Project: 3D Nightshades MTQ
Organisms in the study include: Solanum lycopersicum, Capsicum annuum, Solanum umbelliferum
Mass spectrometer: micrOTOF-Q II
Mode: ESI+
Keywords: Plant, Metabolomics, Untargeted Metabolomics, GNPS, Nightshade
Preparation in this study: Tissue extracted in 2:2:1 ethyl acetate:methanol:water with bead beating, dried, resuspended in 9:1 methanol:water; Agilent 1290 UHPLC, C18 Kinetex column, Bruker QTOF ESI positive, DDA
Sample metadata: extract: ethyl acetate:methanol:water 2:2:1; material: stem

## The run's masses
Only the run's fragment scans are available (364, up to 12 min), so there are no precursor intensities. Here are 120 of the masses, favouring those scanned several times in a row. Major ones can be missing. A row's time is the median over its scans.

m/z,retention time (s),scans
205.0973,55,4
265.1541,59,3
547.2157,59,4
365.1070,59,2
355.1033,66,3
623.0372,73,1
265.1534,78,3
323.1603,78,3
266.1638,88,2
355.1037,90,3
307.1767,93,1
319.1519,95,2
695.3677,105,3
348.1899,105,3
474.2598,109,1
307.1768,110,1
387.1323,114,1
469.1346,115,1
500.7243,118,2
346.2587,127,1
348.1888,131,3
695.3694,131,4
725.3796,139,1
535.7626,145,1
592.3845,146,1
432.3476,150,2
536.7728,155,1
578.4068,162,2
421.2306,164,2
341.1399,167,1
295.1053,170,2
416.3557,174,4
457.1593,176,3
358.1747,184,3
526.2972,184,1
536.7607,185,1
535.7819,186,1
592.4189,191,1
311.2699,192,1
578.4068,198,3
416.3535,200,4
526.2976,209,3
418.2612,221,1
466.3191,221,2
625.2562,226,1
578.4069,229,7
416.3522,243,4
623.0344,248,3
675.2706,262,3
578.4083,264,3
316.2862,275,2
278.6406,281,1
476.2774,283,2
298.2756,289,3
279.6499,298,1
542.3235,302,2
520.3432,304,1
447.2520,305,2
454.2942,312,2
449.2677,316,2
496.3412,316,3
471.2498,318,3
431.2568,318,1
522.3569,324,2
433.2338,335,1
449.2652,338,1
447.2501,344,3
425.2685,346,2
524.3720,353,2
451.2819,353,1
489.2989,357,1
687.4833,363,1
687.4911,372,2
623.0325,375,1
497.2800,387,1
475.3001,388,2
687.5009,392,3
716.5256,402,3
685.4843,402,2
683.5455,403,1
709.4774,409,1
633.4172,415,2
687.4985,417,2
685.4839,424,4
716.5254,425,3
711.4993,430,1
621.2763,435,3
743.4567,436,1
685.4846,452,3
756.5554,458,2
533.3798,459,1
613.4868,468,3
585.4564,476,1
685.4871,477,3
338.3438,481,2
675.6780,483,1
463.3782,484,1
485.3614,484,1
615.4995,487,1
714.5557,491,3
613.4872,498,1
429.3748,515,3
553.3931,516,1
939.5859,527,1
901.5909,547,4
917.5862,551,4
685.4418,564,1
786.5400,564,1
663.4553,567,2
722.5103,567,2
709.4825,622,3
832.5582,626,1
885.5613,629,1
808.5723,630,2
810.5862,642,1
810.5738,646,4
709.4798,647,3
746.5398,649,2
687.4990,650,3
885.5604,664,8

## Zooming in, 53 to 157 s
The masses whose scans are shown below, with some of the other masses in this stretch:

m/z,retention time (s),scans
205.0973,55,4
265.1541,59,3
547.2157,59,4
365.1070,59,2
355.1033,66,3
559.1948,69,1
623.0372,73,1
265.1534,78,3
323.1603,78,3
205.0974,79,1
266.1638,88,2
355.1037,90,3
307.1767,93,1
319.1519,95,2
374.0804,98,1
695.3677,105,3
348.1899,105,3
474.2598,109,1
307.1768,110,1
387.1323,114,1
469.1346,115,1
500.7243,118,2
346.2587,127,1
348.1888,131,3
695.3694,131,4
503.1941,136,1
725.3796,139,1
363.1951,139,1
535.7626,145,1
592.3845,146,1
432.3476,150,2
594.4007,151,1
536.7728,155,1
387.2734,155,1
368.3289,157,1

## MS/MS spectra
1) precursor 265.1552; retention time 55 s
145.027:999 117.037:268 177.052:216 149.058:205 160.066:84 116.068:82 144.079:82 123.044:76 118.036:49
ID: Best structure, with high confidence: Feruloylputrescine, COc1cc(C=CC(=O)NCCCCN)ccc1O (C14H20N2O3, [M+H]+). Confidence 0.92.
Possible structures for C14H20N2O3 [M+H]+ (probability): 92% Feruloylputrescine, COc1cc(C=CC(=O)NCCCCN)ccc1O; 8% not listed

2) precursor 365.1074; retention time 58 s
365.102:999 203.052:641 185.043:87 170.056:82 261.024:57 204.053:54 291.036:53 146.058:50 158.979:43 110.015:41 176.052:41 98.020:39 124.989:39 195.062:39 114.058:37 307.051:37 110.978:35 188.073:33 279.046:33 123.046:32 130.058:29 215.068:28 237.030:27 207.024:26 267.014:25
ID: Neutral losses: C6H10O5 to 203.052, C6H12O6 to 185.043. C12H22NaO11+; most likely C12H22O11 as [M+Na]+. No structure assigned. Confidence 0.71.

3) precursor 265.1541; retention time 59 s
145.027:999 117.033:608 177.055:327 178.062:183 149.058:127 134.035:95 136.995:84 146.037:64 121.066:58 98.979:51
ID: Best structure, with high confidence: Feruloylputrescine, COc1cc(C=CC(=O)NCCCCN)ccc1O (C14H20N2O3, [M+H]+). Confidence 0.94.
Possible structures for C14H20N2O3 [M+H]+ (probability): 94% Feruloylputrescine, COc1cc(C=CC(=O)NCCCCN)ccc1O; 6% not listed

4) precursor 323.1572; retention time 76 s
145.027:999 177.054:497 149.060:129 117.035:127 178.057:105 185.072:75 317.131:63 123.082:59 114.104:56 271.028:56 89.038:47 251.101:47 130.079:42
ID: C16H23N2O5+; most likely C16H22N2O5 as [M+H]+. No structure assigned. Confidence 0.96.
Possible structures for C16H22N2O5 [M+H]+ (probability): 12% Feruloyl lysine, COc1cc(C=CC(=O)NCCCCC(N)C(=O)O)ccc1O (in silico); 3% COc1cc(C=CC(=O)NC(CCCCN)C(=O)O)ccc1O (in silico); 85% not listed

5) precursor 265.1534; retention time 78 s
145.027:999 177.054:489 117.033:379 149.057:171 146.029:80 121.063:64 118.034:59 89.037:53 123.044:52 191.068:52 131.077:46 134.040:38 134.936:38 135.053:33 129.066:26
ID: Peaks explained: 177.054 C10H9O3+, 145.027 C9H5O2+, 121.063 C8H9O+, 117.033 C8H5O+. Best structure, with high confidence: Feruloylputrescine, COc1cc(C=CC(=O)NCCCCN)ccc1O (C14H20N2O3, [M+H]+). Confidence 0.95.
Possible structures for C14H20N2O3 [M+H]+ (probability): 95% Feruloylputrescine, COc1cc(C=CC(=O)NCCCCN)ccc1O; 5% not listed

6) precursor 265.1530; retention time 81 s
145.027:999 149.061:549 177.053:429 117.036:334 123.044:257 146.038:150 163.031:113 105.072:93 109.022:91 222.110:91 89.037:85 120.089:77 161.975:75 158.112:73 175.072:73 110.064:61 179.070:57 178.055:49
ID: Fragments: 222.110 C12H16NO3+, 179.070 C10H11O3+, 177.053 C10H9O3+, 145.027 C9H5O2+, 123.044 C7H7O2+, 89.037 C7H5+. Best structure, with high confidence: Feruloylputrescine, COc1cc(C=CC(=O)NCCCCN)ccc1O (C14H20N2O3, [M+H]+). Confidence 0.91.
Possible structures for C14H20N2O3 [M+H]+ (probability): 91% Feruloylputrescine, COc1cc(C=CC(=O)NCCCCN)ccc1O; 9% not listed

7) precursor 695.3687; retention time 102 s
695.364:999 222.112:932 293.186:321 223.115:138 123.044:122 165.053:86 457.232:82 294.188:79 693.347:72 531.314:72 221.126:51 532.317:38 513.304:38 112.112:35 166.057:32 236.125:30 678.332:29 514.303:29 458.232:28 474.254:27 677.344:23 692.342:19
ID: C37H51N4O9+; most likely C37H50N4O9 as [M+H]+. No structure assigned. Confidence 0.98.
Possible structures for C37H50N4O9 [M+H]+ (probability): 19% NCCCN(CCCCN(CCCNC(=O)CCc1ccc(O)c(O)c1)C(=O)CCc1ccc(O)c(O)c1)C(=O)CCc1ccc(O)c(O)c1; 19% O=C(CCc1ccc(O)c(O)c1)NCCCNCCCCN(CCCNC(=O)CCc1ccc(O)c(O)c1)C(=O)CCc1ccc(O)c(O)c1 (in silico); 62% not listed

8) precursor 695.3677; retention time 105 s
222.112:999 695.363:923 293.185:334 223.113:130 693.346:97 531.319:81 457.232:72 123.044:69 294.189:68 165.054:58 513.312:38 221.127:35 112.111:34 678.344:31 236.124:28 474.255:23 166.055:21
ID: C37H51N4O9+; most likely C37H50N4O9 as [M+H]+. No structure assigned. Confidence 0.99. Likely class: Phenols.
Possible structures for C37H50N4O9 [M+H]+ (probability): 19% NCCCN(CCCCN(CCCNC(=O)CCc1ccc(O)c(O)c1)C(=O)CCc1ccc(O)c(O)c1)C(=O)CCc1ccc(O)c(O)c1; 19% O=C(CCc1ccc(O)c(O)c1)NCCCNCCCCN(CCCNC(=O)CCc1ccc(O)c(O)c1)C(=O)CCc1ccc(O)c(O)c1 (in silico); 62% not listed

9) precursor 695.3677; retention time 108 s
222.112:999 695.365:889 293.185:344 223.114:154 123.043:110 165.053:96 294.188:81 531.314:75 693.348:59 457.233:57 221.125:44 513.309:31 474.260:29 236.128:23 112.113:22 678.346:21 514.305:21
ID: Fragment formulas: 293.185 C16H25N2O3+, 222.112 C12H16NO3+, 165.053 C9H9O3+, 123.043 C7H7O2+. C37H51N4O9+; most likely C37H50N4O9 as [M+H]+. No structure assigned. Confidence 0.99. Likely class: Phenols.
Possible structures for C37H50N4O9 [M+H]+ (probability): 19% NCCCN(CCCCN(CCCNC(=O)CCc1ccc(O)c(O)c1)C(=O)CCc1ccc(O)c(O)c1)C(=O)CCc1ccc(O)c(O)c1; 19% O=C(CCc1ccc(O)c(O)c1)NCCCNCCCCN(CCCNC(=O)CCc1ccc(O)c(O)c1)C(=O)CCc1ccc(O)c(O)c1 (in silico); 62% not listed

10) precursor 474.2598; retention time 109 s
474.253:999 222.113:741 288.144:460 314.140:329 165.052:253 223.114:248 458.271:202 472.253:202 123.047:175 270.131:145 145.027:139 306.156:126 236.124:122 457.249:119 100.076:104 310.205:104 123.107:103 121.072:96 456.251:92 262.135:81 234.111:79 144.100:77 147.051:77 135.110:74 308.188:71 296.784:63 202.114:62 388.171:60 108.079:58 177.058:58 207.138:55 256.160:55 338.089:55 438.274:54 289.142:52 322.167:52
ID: Assigned product ions: 288.144 C13H22NO6+, 222.113 C12H16NO3+. Ion formula probably C25H36N3O6+. Confidence 0.52.

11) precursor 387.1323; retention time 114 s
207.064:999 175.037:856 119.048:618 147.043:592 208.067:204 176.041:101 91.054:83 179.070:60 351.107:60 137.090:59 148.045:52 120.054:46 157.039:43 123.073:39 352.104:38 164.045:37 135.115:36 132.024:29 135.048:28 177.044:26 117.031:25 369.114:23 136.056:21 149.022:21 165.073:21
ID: Neutral losses: C6H12O6 to 207.064. C17H23O10+; most likely C17H22O10 as [M+H]+. No structure assigned. Confidence 0.96.
Possible structures for C17H22O10 [M+H]+ (probability): 11% COc1cc(C=CC(=O)OCC2OC(O)C(O)C(O)C2O)cc(OC)c1O; 10% Sinapoylhexoside, COc1cc(C=CC(=O)OC2OC(CO)C(O)C(O)C2O)cc(OC)c1O; 79% not listed

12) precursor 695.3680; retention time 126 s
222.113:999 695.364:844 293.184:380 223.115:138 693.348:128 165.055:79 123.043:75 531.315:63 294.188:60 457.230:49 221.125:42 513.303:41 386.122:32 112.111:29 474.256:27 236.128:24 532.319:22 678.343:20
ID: Fragment formulas: 293.184 C16H25N2O3+, 222.113 C12H16NO3+, 165.055 C9H9O3+, 123.043 C7H7O2+. C37H51N4O9+; most likely C37H50N4O9 as [M+H]+. No structure assigned. Confidence 0.98. Likely class: Phenols.
Possible structures for C37H50N4O9 [M+H]+ (probability): 19% NCCCN(CCCCN(CCCNC(=O)CCc1ccc(O)c(O)c1)C(=O)CCc1ccc(O)c(O)c1)C(=O)CCc1ccc(O)c(O)c1; 19% O=C(CCc1ccc(O)c(O)c1)NCCCNCCCCN(CCCNC(=O)CCc1ccc(O)c(O)c1)C(=O)CCc1ccc(O)c(O)c1 (in silico); 62% not listed

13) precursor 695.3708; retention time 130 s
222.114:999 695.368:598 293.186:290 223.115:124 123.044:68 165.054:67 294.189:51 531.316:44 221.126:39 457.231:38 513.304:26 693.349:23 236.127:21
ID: Fragment formulas: 165.054 C9H9O3+, 123.044 C7H7O2+. C37H51N4O9+; most likely C37H50N4O9 as [M+H]+. No structure assigned. Confidence 0.99. Likely class: Phenols.
Possible structures for C37H50N4O9 [M+H]+ (probability): 19% NCCCN(CCCCN(CCCNC(=O)CCc1ccc(O)c(O)c1)C(=O)CCc1ccc(O)c(O)c1)C(=O)CCc1ccc(O)c(O)c1; 19% O=C(CCc1ccc(O)c(O)c1)NCCCNCCCCN(CCCNC(=O)CCc1ccc(O)c(O)c1)C(=O)CCc1ccc(O)c(O)c1 (in silico); 62% not listed

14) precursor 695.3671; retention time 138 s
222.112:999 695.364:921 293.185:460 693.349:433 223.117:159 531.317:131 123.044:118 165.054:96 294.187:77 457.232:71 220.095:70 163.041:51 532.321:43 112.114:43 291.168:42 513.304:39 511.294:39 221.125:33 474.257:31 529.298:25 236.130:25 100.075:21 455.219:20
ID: Fragment formulas: 293.185 C16H25N2O3+, 222.112 C12H16NO3+. C37H51N4O9+; most likely C37H50N4O9 as [M+H]+. No structure assigned. Confidence 0.96.
Possible structures for C37H50N4O9 [M+H]+ (probability): 19% NCCCN(CCCCN(CCCNC(=O)CCc1ccc(O)c(O)c1)C(=O)CCc1ccc(O)c(O)c1)C(=O)CCc1ccc(O)c(O)c1; 19% O=C(CCc1ccc(O)c(O)c1)NCCCNCCCCN(CCCNC(=O)CCc1ccc(O)c(O)c1)C(=O)CCc1ccc(O)c(O)c1 (in silico); 62% not listed

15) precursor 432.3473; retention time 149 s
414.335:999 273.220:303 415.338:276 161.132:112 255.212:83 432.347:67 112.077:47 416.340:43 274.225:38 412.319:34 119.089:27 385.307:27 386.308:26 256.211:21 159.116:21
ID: C27H46NO3+; most likely C27H45NO3 as [M+H]+. No structure assigned. Confidence 0.99.
Possible structures for C27H45NO3 [M+H]+ (probability): 9% CC1CNC2(OC3CC4C5CCC6CC(O)CCC6(C)C5CCC4(C)C3C2C)C(O)C1; 4% CC1CNC2C(C)C3C(CC4C5CCC6CC(O)CCC6(C)C5CCC43C)OC2(O)C1; 4% CC1CNC2(CC1O)OC1CC3C4CCC5CC(O)CCC5(C)C4CCC3(C)C1C2C; 83% not listed

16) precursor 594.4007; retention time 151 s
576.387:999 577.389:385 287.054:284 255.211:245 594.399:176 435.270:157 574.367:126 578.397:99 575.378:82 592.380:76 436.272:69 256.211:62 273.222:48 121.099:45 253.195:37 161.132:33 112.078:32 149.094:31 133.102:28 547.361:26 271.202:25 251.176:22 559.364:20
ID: Fragment formulas: 576.387 C33H54NO7+, 287.054 C15H11O6+, 255.211 C19H27+. C33H56NO8+; most likely C33H55NO8 as [M+H]+. No structure assigned. Confidence 0.91. Likely class: Steroids and steroid derivatives.
Possible structures for C33H55NO8 [M+H]+ (probability): 18% CC1CNC2(OC3CC4C5CCC6CC(OC7OC(CO)C(O)C(O)C7O)CCC6(C)C5CCC4(C)C3C2C)C(O)C1 (in silico); 82% not listed

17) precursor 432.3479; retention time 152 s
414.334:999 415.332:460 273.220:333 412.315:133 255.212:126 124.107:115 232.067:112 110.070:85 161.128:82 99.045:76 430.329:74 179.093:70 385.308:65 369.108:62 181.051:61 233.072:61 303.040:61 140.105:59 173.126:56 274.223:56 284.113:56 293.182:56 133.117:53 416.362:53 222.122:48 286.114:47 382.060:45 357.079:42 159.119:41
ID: Assigned ions: 414.334 C27H44NO2+, 385.308 C26H41O2+, 273.220 C19H29O+, 255.212 C19H27+, 140.105 C8H14NO+, 99.045 C5H7O2+. C27H46NO3+; most likely C27H45NO3 as [M+H]+. No structure assigned. Confidence 0.93.
Possible structures for C27H45NO3 [M+H]+ (probability): 9% CC1CNC2(OC3CC4C5CCC6CC(O)CCC6(C)C5CCC4(C)C3C2C)C(O)C1; 4% CC1CNC2C(C)C3C(CC4C5CCC6CC(O)CCC6(C)C5CCC43C)OC2(O)C1; 4% CC1CNC2(CC1O)OC1CC3C4CCC5CC(O)CCC5(C)C4CCC3(C)C1C2C; 83% not listed

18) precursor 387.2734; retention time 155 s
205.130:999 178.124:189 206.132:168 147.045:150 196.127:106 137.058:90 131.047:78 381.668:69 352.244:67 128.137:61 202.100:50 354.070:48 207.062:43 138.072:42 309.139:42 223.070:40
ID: Ion formula probably C20H36N4NaO2+. Confidence 0.78.

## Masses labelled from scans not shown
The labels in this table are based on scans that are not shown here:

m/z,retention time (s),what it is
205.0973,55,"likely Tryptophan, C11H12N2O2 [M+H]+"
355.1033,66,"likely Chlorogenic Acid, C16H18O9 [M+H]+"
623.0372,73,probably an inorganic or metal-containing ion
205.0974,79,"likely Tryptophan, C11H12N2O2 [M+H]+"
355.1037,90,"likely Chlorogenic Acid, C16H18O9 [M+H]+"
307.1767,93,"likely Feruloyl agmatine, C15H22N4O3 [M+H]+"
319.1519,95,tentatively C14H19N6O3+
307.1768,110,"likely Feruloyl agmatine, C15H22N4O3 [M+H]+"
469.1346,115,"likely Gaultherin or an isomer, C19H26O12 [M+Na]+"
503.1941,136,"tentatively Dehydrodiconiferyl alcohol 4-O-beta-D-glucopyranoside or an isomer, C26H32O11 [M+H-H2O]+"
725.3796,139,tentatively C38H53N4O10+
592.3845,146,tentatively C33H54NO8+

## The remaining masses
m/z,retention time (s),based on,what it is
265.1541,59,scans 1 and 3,"Feruloylputrescine, C14H20N2O3 [M+H]+"
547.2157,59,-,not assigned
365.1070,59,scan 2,probably C12H22O11 [M+Na]+
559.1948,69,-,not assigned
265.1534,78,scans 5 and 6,"Feruloylputrescine, C14H20N2O3 [M+H]+"
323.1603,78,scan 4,probably C16H22N2O5 [M+H]+
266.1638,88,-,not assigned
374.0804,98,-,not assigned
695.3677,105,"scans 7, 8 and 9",probably C37H50N4O9 [M+H]+
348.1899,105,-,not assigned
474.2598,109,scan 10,tentatively C25H36N3O6+
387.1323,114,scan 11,probably C17H22O10 [M+H]+
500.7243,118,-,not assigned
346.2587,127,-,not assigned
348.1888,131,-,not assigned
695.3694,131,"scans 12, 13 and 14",probably C37H50N4O9 [M+H]+
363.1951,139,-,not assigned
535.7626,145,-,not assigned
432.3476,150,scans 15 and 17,probably C27H45NO3 [M+H]+
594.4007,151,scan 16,probably C33H55NO8 [M+H]+
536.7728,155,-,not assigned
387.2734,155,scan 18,tentatively C20H36N4NaO2+
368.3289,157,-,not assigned